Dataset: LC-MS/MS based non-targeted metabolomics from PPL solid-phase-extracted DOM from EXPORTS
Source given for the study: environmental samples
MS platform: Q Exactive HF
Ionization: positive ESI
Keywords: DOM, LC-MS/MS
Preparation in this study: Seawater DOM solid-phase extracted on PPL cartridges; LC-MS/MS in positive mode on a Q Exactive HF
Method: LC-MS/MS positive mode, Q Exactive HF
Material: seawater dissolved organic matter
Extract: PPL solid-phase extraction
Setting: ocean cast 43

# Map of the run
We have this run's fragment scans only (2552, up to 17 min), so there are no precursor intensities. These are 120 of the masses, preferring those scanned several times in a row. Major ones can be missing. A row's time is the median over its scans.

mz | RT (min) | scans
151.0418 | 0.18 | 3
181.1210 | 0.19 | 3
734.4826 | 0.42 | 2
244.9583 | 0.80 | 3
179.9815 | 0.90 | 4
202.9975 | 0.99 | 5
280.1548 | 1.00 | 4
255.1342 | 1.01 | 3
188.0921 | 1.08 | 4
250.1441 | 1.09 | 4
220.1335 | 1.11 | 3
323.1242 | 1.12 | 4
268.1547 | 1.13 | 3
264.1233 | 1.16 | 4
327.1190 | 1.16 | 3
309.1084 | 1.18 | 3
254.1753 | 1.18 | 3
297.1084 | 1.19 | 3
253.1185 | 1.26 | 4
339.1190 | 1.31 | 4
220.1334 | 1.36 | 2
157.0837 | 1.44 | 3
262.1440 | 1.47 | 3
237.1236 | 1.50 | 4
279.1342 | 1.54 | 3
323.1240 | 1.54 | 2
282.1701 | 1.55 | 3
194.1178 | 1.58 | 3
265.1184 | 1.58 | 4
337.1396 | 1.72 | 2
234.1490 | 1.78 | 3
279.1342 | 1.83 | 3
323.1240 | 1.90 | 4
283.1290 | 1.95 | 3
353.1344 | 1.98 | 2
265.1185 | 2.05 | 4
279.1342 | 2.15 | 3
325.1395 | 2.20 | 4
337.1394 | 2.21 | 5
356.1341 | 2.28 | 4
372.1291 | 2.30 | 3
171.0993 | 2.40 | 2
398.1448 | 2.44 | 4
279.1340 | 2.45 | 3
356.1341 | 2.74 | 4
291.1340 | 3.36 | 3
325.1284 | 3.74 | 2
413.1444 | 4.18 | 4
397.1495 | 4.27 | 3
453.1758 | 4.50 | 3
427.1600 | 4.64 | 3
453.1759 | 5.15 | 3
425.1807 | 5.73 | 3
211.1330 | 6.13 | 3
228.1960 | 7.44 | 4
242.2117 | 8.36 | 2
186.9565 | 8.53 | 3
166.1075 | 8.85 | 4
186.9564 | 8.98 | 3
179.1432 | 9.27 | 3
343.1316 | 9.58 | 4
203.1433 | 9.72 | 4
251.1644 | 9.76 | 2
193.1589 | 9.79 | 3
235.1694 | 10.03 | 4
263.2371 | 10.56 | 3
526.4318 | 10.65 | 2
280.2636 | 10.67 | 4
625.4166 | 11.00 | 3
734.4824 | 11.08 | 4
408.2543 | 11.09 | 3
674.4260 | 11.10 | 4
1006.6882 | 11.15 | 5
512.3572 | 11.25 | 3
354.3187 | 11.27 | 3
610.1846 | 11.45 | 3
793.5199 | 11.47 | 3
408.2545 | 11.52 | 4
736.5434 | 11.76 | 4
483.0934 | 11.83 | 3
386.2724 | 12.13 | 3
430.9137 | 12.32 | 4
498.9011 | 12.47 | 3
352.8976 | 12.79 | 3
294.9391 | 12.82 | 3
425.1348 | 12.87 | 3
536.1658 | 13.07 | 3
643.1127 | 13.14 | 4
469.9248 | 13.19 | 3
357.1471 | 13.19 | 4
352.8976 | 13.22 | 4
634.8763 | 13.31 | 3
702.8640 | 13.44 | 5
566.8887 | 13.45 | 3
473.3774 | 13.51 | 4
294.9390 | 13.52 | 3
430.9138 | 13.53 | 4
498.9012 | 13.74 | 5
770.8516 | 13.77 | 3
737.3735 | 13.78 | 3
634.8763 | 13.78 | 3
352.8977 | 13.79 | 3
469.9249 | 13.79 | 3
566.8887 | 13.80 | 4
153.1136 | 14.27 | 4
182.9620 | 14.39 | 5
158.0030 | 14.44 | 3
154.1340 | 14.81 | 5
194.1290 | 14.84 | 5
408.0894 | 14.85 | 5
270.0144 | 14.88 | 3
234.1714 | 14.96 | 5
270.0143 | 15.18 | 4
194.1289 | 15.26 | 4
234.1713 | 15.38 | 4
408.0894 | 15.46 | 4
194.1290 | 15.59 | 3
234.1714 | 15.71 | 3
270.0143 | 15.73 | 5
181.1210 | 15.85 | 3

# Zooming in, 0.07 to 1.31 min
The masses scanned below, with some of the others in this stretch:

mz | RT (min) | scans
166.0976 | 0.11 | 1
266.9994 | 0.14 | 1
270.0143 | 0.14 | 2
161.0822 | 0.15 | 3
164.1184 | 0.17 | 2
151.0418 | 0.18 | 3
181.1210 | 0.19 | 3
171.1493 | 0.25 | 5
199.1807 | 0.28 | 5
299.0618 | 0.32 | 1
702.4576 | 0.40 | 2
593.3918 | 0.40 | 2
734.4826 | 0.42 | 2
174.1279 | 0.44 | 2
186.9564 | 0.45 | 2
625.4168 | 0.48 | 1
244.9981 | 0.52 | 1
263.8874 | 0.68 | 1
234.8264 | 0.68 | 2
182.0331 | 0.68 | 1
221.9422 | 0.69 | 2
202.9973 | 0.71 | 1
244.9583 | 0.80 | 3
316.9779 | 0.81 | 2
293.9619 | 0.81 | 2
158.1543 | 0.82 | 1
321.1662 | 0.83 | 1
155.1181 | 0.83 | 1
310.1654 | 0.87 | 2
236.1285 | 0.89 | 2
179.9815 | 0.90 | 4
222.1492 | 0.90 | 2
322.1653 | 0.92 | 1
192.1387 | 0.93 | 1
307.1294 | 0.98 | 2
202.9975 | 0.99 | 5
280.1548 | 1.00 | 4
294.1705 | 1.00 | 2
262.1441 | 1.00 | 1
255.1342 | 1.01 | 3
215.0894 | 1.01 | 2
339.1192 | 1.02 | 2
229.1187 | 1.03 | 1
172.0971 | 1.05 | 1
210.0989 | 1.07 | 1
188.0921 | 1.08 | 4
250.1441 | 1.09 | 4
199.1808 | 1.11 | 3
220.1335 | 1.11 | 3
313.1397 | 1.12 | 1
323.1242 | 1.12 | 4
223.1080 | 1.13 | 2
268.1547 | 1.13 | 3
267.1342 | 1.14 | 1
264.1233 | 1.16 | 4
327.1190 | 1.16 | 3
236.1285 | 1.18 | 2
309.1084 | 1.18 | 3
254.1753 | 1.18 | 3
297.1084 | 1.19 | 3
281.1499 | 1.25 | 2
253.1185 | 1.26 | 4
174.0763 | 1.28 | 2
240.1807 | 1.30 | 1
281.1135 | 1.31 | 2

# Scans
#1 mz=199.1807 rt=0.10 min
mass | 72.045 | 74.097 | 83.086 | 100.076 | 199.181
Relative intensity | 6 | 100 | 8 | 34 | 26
C11H23N2O+; most likely C11H22N2O as [M+H]+. No structure assigned. Estimated probability 0.96. Class: Organic carbonic acids and derivatives.
Possible structures for C11H22N2O [M+H]+ (probability):
  3-cyclohexyl-1,1-diethylurea, CCN(CC)C(=O)NC1CCCCC1 20%
  other 80%
Fragment ions:
  m/z 72.045 C3H6NO+
  m/z 74.097 C4H12N+
  m/z 83.086 C6H11+
  m/z 100.076 C5H10NO+
  m/z 199.181 precursor

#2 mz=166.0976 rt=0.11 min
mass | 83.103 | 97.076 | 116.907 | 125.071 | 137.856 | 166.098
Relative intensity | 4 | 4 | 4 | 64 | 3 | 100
The ion is C8H12N3O+. Estimated probability 0.96.
Fragment ions:
  m/z 97.076 C5H9N2+
  m/z 125.071 C6H9N2O+
  m/z 166.098 precursor

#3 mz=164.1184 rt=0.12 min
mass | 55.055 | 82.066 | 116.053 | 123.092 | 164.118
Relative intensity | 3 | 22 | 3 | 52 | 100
The ion is C9H14N3+. Estimated probability 1.00.
Fragment ions:
  m/z 55.055 C4H7+
  m/z 82.066 C5H8N+
  m/z 123.092 C7H11N2+
  m/z 164.118 precursor

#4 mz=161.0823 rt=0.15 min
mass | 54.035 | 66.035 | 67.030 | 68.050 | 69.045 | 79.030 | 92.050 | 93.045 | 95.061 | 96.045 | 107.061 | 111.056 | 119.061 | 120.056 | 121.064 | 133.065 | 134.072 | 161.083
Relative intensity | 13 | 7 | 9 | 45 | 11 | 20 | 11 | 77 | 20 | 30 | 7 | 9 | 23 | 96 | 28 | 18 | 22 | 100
The ion is C8H9N4+. Estimated probability 1.00.
Fragment ions:
  m/z 54.035 C3H4N+
  m/z 66.035 C4H4N+
  m/z 67.030 C3H3N2+
  m/z 68.050 C4H6N+
  m/z 69.045 C3H5N2+
  m/z 79.030 C4H3N2+
  m/z 92.050 C6H6N+
  m/z 93.045 C5H5N2+
  m/z 95.061 C5H7N2+
  m/z 107.061 C6H7N2+
  m/z 119.061 C7H7N2+
  m/z 120.056 C6H6N3+
  m/z 121.064 C6H7N3+•
  m/z 134.072 C7H8N3+
  m/z 161.083 precursor

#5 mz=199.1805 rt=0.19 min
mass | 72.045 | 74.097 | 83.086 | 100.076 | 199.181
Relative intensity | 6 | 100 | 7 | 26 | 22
C11H23N2O+; most likely C11H22N2O as [M+H]+. No structure assigned. Estimated probability 0.96. Class: Organic carbonic acids and derivatives.
Possible structures for C11H22N2O [M+H]+ (probability):
  3-cyclohexyl-1,1-diethylurea, CCN(CC)C(=O)NC1CCCCC1 20%
  other 80%
Fragment ions:
  m/z 72.045 C3H6NO+
  m/z 74.097 C4H12N+
  m/z 83.086 C6H11+
  m/z 100.076 C5H10NO+
  m/z 199.181 precursor

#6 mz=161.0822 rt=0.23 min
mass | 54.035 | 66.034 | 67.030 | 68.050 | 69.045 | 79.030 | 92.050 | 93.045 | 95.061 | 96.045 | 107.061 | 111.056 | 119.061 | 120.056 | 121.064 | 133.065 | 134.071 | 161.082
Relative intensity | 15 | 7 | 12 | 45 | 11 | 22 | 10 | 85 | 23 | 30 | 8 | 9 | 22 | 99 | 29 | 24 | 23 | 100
The ion is C8H9N4+. Estimated probability 1.00.
Fragment ions:
  m/z 54.035 C3H4N+
  m/z 66.034 C4H4N+
  m/z 67.030 C3H3N2+
  m/z 68.050 C4H6N+
  m/z 69.045 C3H5N2+
  m/z 79.030 C4H3N2+
  m/z 92.050 C6H6N+
  m/z 93.045 C5H5N2+
  m/z 95.061 C5H7N2+
  m/z 107.061 C6H7N2+
  m/z 119.061 C7H7N2+
  m/z 120.056 C6H6N3+
  m/z 121.064 C6H7N3+•
  m/z 133.065 C7H7N3+•
  m/z 134.071 C7H8N3+
  m/z 161.082 precursor

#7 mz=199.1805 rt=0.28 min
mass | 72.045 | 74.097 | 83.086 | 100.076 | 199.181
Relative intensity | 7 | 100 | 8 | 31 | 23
C11H23N2O+; most likely C11H22N2O as [M+H]+. No structure assigned. Estimated probability 0.96. Class: Organic carbonic acids and derivatives.
Possible structures for C11H22N2O [M+H]+ (probability):
  3-cyclohexyl-1,1-diethylurea, CCN(CC)C(=O)NC1CCCCC1 20%
  other 80%
Fragment ions:
  m/z 72.045 C3H6NO+
  m/z 74.097 C4H12N+
  m/z 83.086 C6H11+
  m/z 100.076 C5H10NO+
  m/z 199.181 precursor

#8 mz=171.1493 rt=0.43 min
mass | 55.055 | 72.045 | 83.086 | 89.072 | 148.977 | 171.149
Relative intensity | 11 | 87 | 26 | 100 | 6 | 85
C9H19N2O+; most likely C9H18N2O as [M+H]+. No structure assigned. Estimated probability 0.90.
Possible structures for C9H18N2O [M+H]+ (probability):
  3-Cyclohexyl-1,1-dimethylurea, CN(C)C(=O)NC1CCCCC1 14%
  other 86%
Fragment ions:
  m/z 55.055 C4H7+
  m/z 72.045 C3H6NO+
  m/z 83.086 C6H11+
  m/z 89.072 C3H9N2O+
  m/z 171.149 precursor

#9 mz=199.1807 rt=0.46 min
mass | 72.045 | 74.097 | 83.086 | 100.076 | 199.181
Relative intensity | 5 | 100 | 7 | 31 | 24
C11H23N2O+; most likely C11H22N2O as [M+H]+. No structure assigned. Estimated probability 0.96. Class: Organic carbonic acids and derivatives.
Possible structures for C11H22N2O [M+H]+ (probability):
  3-cyclohexyl-1,1-diethylurea, CCN(CC)C(=O)NC1CCCCC1 20%
  other 80%
Fragment ions:
  m/z 72.045 C3H6NO+
  m/z 74.097 C4H12N+
  m/z 83.086 C6H11+
  m/z 100.076 C5H10NO+
  m/z 199.181 precursor

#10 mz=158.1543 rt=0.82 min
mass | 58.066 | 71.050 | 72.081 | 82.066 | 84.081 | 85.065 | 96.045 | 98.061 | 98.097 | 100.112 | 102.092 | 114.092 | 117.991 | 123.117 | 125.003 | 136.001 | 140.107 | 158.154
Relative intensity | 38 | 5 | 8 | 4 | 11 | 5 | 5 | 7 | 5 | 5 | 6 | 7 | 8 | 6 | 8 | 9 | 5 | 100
Tentative composition C9H20NO+. Estimated probability 0.86.
Possible structures for C9H19NO [M+H]+ (probability):
  2,2,6,6-Tetramethyl-4-piperidinol, CC1(C)CC(O)CC(C)(C)N1 18%
  other 82%
Fragment ions:
  m/z 58.066 C3H8N+
  m/z 71.050 C4H7O+
  m/z 72.081 C4H10N+
  m/z 82.066 C5H8N+
  m/z 84.081 C5H10N+
  m/z 85.065 C5H9O+
  m/z 98.097 C6H12N+
  m/z 100.112 C6H14N+
  m/z 102.092 C5H12NO+
  m/z 114.092 C6H12NO+
  m/z 123.117 C9H15+
  m/z 158.154 precursor

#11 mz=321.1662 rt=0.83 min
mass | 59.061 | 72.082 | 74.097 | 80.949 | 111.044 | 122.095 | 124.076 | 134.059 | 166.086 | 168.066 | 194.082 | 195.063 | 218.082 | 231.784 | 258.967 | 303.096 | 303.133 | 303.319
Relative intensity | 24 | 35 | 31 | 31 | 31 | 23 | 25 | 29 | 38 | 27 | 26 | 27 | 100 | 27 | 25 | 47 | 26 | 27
Tentative composition C13H25N2O7+. Another ion of the same compound would help confirm this. Estimated probability 0.60.
Fragment ions:
  m/z 59.061 C2H7N2+
  m/z 72.082 C4H10N+
  m/z 74.097 C4H12N+
  m/z 111.044 C6H7O2+
  m/z 124.076 C7H10NO+
  m/z 166.086 C9H12NO2+
  m/z 168.066 C8H10NO3+
  m/z 194.082 C10H12NO3+
  m/z 218.082 C12H12NO3+
  m/z 303.133 C13H21NO7+•

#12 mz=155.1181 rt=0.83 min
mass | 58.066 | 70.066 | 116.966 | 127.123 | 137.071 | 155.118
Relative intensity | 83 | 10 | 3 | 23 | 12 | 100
The ion is C8H15N2O+. Estimated probability 0.97.
Fragment ions:
  m/z 58.066 C3H8N+
  m/z 70.066 C4H8N+
  m/z 127.123 C7H15N2+
  m/z 155.118 precursor

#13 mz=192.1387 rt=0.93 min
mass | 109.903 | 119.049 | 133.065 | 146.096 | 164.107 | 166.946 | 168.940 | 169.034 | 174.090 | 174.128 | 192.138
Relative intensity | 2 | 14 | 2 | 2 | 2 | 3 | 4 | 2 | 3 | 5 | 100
Tentative composition C12H18NO+. A better scan would help confirm this. Estimated probability 0.80.
Fragment ions:
  m/z 119.049 C8H7O+
  m/z 133.065 C9H9O+
  m/z 146.096 C10H12N+
  m/z 164.107 C10H14NO+
  m/z 174.128 C12H16N+
  m/z 192.138 precursor

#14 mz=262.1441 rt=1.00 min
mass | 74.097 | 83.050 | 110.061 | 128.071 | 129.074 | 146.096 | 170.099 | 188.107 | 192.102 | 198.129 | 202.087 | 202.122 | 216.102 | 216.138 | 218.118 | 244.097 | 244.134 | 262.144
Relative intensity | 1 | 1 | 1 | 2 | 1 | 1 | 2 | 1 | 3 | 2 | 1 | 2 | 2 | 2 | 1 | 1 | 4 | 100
The ion is C15H20NO3+. Estimated probability 0.99.
Possible structures for C15H19NO3 [M+H]+ (probability):
  Ximoprofen, CC(C(=O)O)c1ccc(C2CCCC(=NO)C2)cc1 12%
  CC1=CC(CC23C(=O)OC4(C)CCC2CC43)NC1=O 3%
  other 85%
Fragment ions:
  m/z 74.097 C4H12N+
  m/z 83.050 C5H7O+
  m/z 110.061 C6H8NO+
  m/z 128.071 C6H10NO2+
  m/z 146.096 C10H12N+
  m/z 188.107 C12H14NO+
  m/z 192.102 C11H14NO2+
  m/z 198.129 C14H16N+
  m/z 202.087 C12H12NO2+
  m/z 216.102 C13H14NO2+
  m/z 218.118 C13H16NO2+
  m/z 244.134 C15H18NO2+
  m/z 262.144 precursor

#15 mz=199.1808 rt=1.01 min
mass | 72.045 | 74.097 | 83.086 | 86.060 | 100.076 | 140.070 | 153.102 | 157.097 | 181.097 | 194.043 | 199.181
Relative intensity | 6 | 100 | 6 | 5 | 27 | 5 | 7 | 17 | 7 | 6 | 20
C11H23N2O+; most likely C11H22N2O as [M+H]+. No structure assigned. Estimated probability 0.91. Class: Organic carbonic acids and derivatives.
Possible structures for C11H22N2O [M+H]+ (probability):
  3-cyclohexyl-1,1-diethylurea, CCN(CC)C(=O)NC1CCCCC1 20%
  other 80%
Fragment ions:
  m/z 72.045 C3H6NO+
  m/z 74.097 C4H12N+
  m/z 83.086 C6H11+
  m/z 86.060 C4H8NO+
  m/z 100.076 C5H10NO+
  m/z 199.181 precursor

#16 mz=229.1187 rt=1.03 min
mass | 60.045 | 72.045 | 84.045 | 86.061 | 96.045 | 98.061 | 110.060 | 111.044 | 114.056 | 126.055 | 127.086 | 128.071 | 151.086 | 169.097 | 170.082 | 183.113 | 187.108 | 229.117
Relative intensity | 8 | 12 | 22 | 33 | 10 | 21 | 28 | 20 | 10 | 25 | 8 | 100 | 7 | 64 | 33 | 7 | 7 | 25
The ion is C10H17N2O4+. Estimated probability 1.00.
Possible structures for C10H18N2O5 [M+H-H2O]+ (probability):
  CC(=O)NC1C(O)OC(C)C(O)C1NC(C)=O 7%
  2,4-diacetamido-2,4,6-trideoxy-altrose, CC(=O)NC1C(C)OC(O)C(NC(C)=O)C1O 5%
  other 88%
Fragment ions:
  m/z 60.045 C2H6NO+
  m/z 72.045 C3H6NO+
  m/z 84.045 C4H6NO+
  m/z 86.061 C4H8NO+
  m/z 96.045 C5H6NO+
  m/z 98.061 C5H8NO+
  m/z 110.060 C6H8NO+
  m/z 111.044 C6H7O2+
  m/z 114.056 C5H8NO2+
  m/z 126.055 C6H8NO2+
  m/z 127.086 C6H11N2O+
  m/z 128.071 C6H10NO2+
  m/z 169.097 C8H13N2O2+
  m/z 170.082 C8H12NO3+
  m/z 183.113 C9H15N2O2+
  m/z 187.108 C8H15N2O3+
  m/z 229.117 precursor

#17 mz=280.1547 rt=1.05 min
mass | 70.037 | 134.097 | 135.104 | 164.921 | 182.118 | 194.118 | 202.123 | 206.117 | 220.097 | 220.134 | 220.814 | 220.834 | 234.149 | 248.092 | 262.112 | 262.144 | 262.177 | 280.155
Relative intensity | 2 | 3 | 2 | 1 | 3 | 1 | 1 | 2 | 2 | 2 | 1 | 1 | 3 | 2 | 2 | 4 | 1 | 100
The ion is C15H22NO4+. Estimated probability 0.98.
Fragment ions:
  m/z 134.097 C9H12N+
  m/z 135.104 C9H13N+•
  m/z 182.118 C10H16NO2+
  m/z 194.118 C11H16NO2+
  m/z 202.123 C13H16NO+
  m/z 220.097 C12H14NO3+
  m/z 220.134 C13H18NO2+
  m/z 234.149 C14H20NO2+
  m/z 262.144 C15H20NO3+
  m/z 280.155 precursor

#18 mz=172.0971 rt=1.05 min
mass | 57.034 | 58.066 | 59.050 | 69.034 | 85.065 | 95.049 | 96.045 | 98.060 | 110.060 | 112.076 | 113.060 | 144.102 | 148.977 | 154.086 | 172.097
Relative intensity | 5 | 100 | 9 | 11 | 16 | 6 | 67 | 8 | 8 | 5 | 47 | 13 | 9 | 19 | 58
The ion is C8H14NO3+. Estimated probability 0.94.
Fragment ions:
  m/z 57.034 C3H5O+
  m/z 58.066 C3H8N+
  m/z 59.050 C3H7O+
  m/z 69.034 C4H5O+
  m/z 85.065 C5H9O+
  m/z 95.049 C6H7O+
  m/z 96.045 C5H6NO+
  m/z 98.060 C5H8NO+
  m/z 110.060 C6H8NO+
  m/z 112.076 C6H10NO+
  m/z 113.060 C6H9O2+
  m/z 144.102 C7H14NO2+
  m/z 154.086 C8H12NO2+
  m/z 172.097 precursor

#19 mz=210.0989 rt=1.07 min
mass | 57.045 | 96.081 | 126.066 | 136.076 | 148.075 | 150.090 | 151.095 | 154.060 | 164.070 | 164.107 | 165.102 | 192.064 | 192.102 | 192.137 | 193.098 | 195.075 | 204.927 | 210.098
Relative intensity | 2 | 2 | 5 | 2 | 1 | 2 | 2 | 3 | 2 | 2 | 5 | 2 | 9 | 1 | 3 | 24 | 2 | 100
C8H12N5O2+; most likely C8H11N5O2 as [M+H]+. No structure assigned. Estimated probability 0.92.
Possible structures for C8H11N5O2 [M+H]+ (probability):
  8-hydroxy-6-imino-1,3,9-trimethylpurin-2-one, Cn1c(=N)c2nc(O)n(C)c2n(C)c1=O 8%
  2-amino-6-methoxy-7,9-dimethylpurin-8-one, COc1nc(N)nc2c1n(C)c(=O)n2C 6%
  8-Aminocaffeine, Cn1c(=O)c2c(nc(N)n2C)n(C)c1=O 4%
  Cn1c(=O)c2c(nc(O)n2C)n(C)c1=N (in silico) 3%
  other 79%
Fragment ions:
  m/z 57.045 C2H5N2+
  m/z 96.081 C6H10N+
  m/z 126.066 C5H8N3O+
  m/z 165.102 C7H11N5+•
  m/z 195.075 C7H9N5O2+•
  m/z 210.098 precursor

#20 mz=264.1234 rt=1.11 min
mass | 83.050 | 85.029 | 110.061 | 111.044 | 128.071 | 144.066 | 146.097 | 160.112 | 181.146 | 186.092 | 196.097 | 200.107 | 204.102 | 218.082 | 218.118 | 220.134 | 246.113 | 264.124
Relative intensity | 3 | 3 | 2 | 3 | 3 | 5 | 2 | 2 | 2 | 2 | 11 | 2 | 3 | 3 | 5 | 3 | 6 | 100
The ion is C14H18NO4+. Estimated probability 0.97.
Fragment ions:
  m/z 83.050 C5H7O+
  m/z 85.029 C4H5O2+
  m/z 110.061 C6H8NO+
  m/z 111.044 C6H7O2+
  m/z 128.071 C6H10NO2+
  m/z 144.066 C6H10NO3+
  m/z 146.097 C10H12N+
  m/z 160.112 C11H14N+
  m/z 186.092 C12H12NO+
  m/z 196.097 C10H14NO3+
  m/z 204.102 C12H14NO2+
  m/z 218.082 C12H12NO3+
  m/z 218.118 C13H16NO2+
  m/z 220.134 C13H18NO2+
  m/z 246.113 C14H16NO3+
  m/z 264.124 precursor

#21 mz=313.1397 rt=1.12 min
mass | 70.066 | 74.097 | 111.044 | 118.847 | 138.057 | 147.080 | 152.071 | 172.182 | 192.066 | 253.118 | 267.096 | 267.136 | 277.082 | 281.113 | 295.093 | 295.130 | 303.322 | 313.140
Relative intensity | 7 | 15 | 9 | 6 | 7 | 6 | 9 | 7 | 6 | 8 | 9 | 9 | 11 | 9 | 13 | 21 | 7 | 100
The ion is C14H21N2O6+. Another ion of the same compound would help confirm this. Estimated probability 0.96.
Fragment ions:
  m/z 70.066 C4H8N+
  m/z 74.097 C4H12N+
  m/z 111.044 C6H7O2+
  m/z 147.080 C10H11O+
  m/z 152.071 C8H10NO2+
  m/z 192.066 C10H10NO3+
  m/z 267.136 C13H19N2O4+
  m/z 295.130 C14H19N2O5+
  m/z 313.140 precursor

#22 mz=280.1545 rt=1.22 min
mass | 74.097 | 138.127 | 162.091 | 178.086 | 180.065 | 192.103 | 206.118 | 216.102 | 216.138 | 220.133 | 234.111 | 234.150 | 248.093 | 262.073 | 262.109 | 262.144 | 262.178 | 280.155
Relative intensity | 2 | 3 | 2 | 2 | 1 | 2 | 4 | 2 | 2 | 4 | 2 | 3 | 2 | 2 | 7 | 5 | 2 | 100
The ion is C15H22NO4+. A better scan would help confirm this. Estimated probability 0.97.
Fragment ions:
  m/z 74.097 C4H12N+
  m/z 138.127 C9H16N+
  m/z 192.103 C11H14NO2+
  m/z 206.118 C12H16NO2+
  m/z 216.102 C13H14NO2+
  m/z 220.133 C13H18NO2+
  m/z 234.150 C14H20NO2+
  m/z 262.144 C15H20NO3+
  m/z 280.155 precursor

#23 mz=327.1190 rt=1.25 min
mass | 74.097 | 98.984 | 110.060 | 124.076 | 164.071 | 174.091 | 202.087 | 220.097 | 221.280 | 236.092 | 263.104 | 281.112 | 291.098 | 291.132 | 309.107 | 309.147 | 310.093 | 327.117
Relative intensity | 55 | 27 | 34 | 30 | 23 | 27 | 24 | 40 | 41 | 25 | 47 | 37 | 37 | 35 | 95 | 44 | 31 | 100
Tentative composition C14H19N2O7+. Estimated probability 0.58.
Possible structures for C14H18N2O7 [M+H]+ (probability):
  Humilixanthin, O=C(O)C1=CC(=CC=NC(CCCO)C(=O)O)CC(C(=O)O)N1 18%
  other 82%
Fragment ions:
  m/z 74.097 C4H12N+
  m/z 110.060 C6H8NO+
  m/z 124.076 C7H10NO+
  m/z 164.071 C9H10NO2+
  m/z 174.091 C11H12NO+
  m/z 202.087 C12H12NO2+
  m/z 220.097 C12H14NO3+
  m/z 236.092 C12H14NO4+
  m/z 263.104 C13H15N2O4+
  m/z 291.098 C14H15N2O5+
  m/z 310.093 C14H16NO7+
  m/z 327.117 precursor

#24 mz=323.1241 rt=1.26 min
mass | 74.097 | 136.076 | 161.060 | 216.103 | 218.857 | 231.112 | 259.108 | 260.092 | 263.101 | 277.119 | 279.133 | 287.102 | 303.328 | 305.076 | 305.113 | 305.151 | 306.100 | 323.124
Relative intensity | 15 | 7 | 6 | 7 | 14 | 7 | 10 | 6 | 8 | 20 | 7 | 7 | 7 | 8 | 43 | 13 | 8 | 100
C15H19N2O6+; most likely C15H18N2O6 as [M+H]+. No structure assigned.

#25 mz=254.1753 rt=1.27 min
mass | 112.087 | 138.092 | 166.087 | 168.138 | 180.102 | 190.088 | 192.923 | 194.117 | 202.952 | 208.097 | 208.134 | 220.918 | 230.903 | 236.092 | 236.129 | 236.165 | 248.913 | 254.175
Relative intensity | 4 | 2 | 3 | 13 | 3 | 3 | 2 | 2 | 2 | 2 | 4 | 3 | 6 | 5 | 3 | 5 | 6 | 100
The ion is C14H24NO3+. Another ion of the same compound would help confirm this.

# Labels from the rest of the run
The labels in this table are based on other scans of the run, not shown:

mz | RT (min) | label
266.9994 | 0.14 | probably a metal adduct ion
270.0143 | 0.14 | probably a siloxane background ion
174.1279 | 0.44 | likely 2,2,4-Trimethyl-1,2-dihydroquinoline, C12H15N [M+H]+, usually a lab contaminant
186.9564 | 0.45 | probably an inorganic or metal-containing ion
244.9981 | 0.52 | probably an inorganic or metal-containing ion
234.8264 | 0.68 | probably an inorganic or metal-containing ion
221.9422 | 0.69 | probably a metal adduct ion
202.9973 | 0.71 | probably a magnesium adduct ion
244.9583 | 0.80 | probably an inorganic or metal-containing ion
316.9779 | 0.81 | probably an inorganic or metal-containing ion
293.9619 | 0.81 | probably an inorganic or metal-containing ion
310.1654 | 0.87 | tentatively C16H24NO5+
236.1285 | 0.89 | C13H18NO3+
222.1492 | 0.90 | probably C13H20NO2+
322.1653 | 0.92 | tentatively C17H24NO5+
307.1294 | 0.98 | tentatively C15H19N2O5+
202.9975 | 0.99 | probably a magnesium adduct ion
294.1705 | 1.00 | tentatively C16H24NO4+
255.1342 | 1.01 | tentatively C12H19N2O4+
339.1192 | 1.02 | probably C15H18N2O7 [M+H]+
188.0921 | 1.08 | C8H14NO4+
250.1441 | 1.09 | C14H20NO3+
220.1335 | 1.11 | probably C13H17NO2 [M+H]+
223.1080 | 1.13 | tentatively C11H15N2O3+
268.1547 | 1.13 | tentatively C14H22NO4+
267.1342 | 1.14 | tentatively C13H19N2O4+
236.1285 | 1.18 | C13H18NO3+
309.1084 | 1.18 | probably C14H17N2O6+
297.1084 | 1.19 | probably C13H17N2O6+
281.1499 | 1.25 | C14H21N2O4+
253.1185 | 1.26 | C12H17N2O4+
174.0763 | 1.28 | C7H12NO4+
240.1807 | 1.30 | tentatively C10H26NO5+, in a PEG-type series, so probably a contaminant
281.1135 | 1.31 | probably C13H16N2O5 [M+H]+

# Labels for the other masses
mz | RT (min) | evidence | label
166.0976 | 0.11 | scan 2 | C8H12N3O+
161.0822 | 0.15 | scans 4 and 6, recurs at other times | C8H9N4+ (perhaps background, or a peak's tail)
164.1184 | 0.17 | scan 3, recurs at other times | C9H14N3+ (perhaps background, or a peak's tail)
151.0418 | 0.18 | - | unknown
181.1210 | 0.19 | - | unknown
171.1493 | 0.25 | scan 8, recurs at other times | probably C9H18N2O [M+H]+ (perhaps background, or a peak's tail)
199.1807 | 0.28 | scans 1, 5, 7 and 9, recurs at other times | probably C11H22N2O [M+H]+ (perhaps background, or a peak's tail)
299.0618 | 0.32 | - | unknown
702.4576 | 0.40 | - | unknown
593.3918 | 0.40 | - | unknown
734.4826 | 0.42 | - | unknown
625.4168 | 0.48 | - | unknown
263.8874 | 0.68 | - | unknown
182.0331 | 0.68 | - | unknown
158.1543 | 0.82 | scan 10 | tentatively C9H20NO+
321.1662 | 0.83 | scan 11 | tentatively C13H25N2O7+
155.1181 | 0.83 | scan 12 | C8H15N2O+
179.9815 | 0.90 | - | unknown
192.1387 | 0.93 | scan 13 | tentatively C12H18NO+
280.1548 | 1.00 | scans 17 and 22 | C15H22NO4+
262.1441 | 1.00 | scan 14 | C15H20NO3+
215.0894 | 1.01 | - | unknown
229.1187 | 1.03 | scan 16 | C10H17N2O4+
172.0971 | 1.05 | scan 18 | C8H14NO3+
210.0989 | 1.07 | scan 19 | probably C8H11N5O2 [M+H]+
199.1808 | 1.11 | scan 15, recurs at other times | probably C11H22N2O [M+H]+ (perhaps background, or a peak's tail)
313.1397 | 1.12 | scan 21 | probably C14H21N2O6+
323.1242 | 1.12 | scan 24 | probably C15H18N2O6 [M+H]+
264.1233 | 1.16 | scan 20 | C14H18NO4+
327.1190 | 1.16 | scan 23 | tentatively C14H19N2O7+
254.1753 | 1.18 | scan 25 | probably C14H24NO3+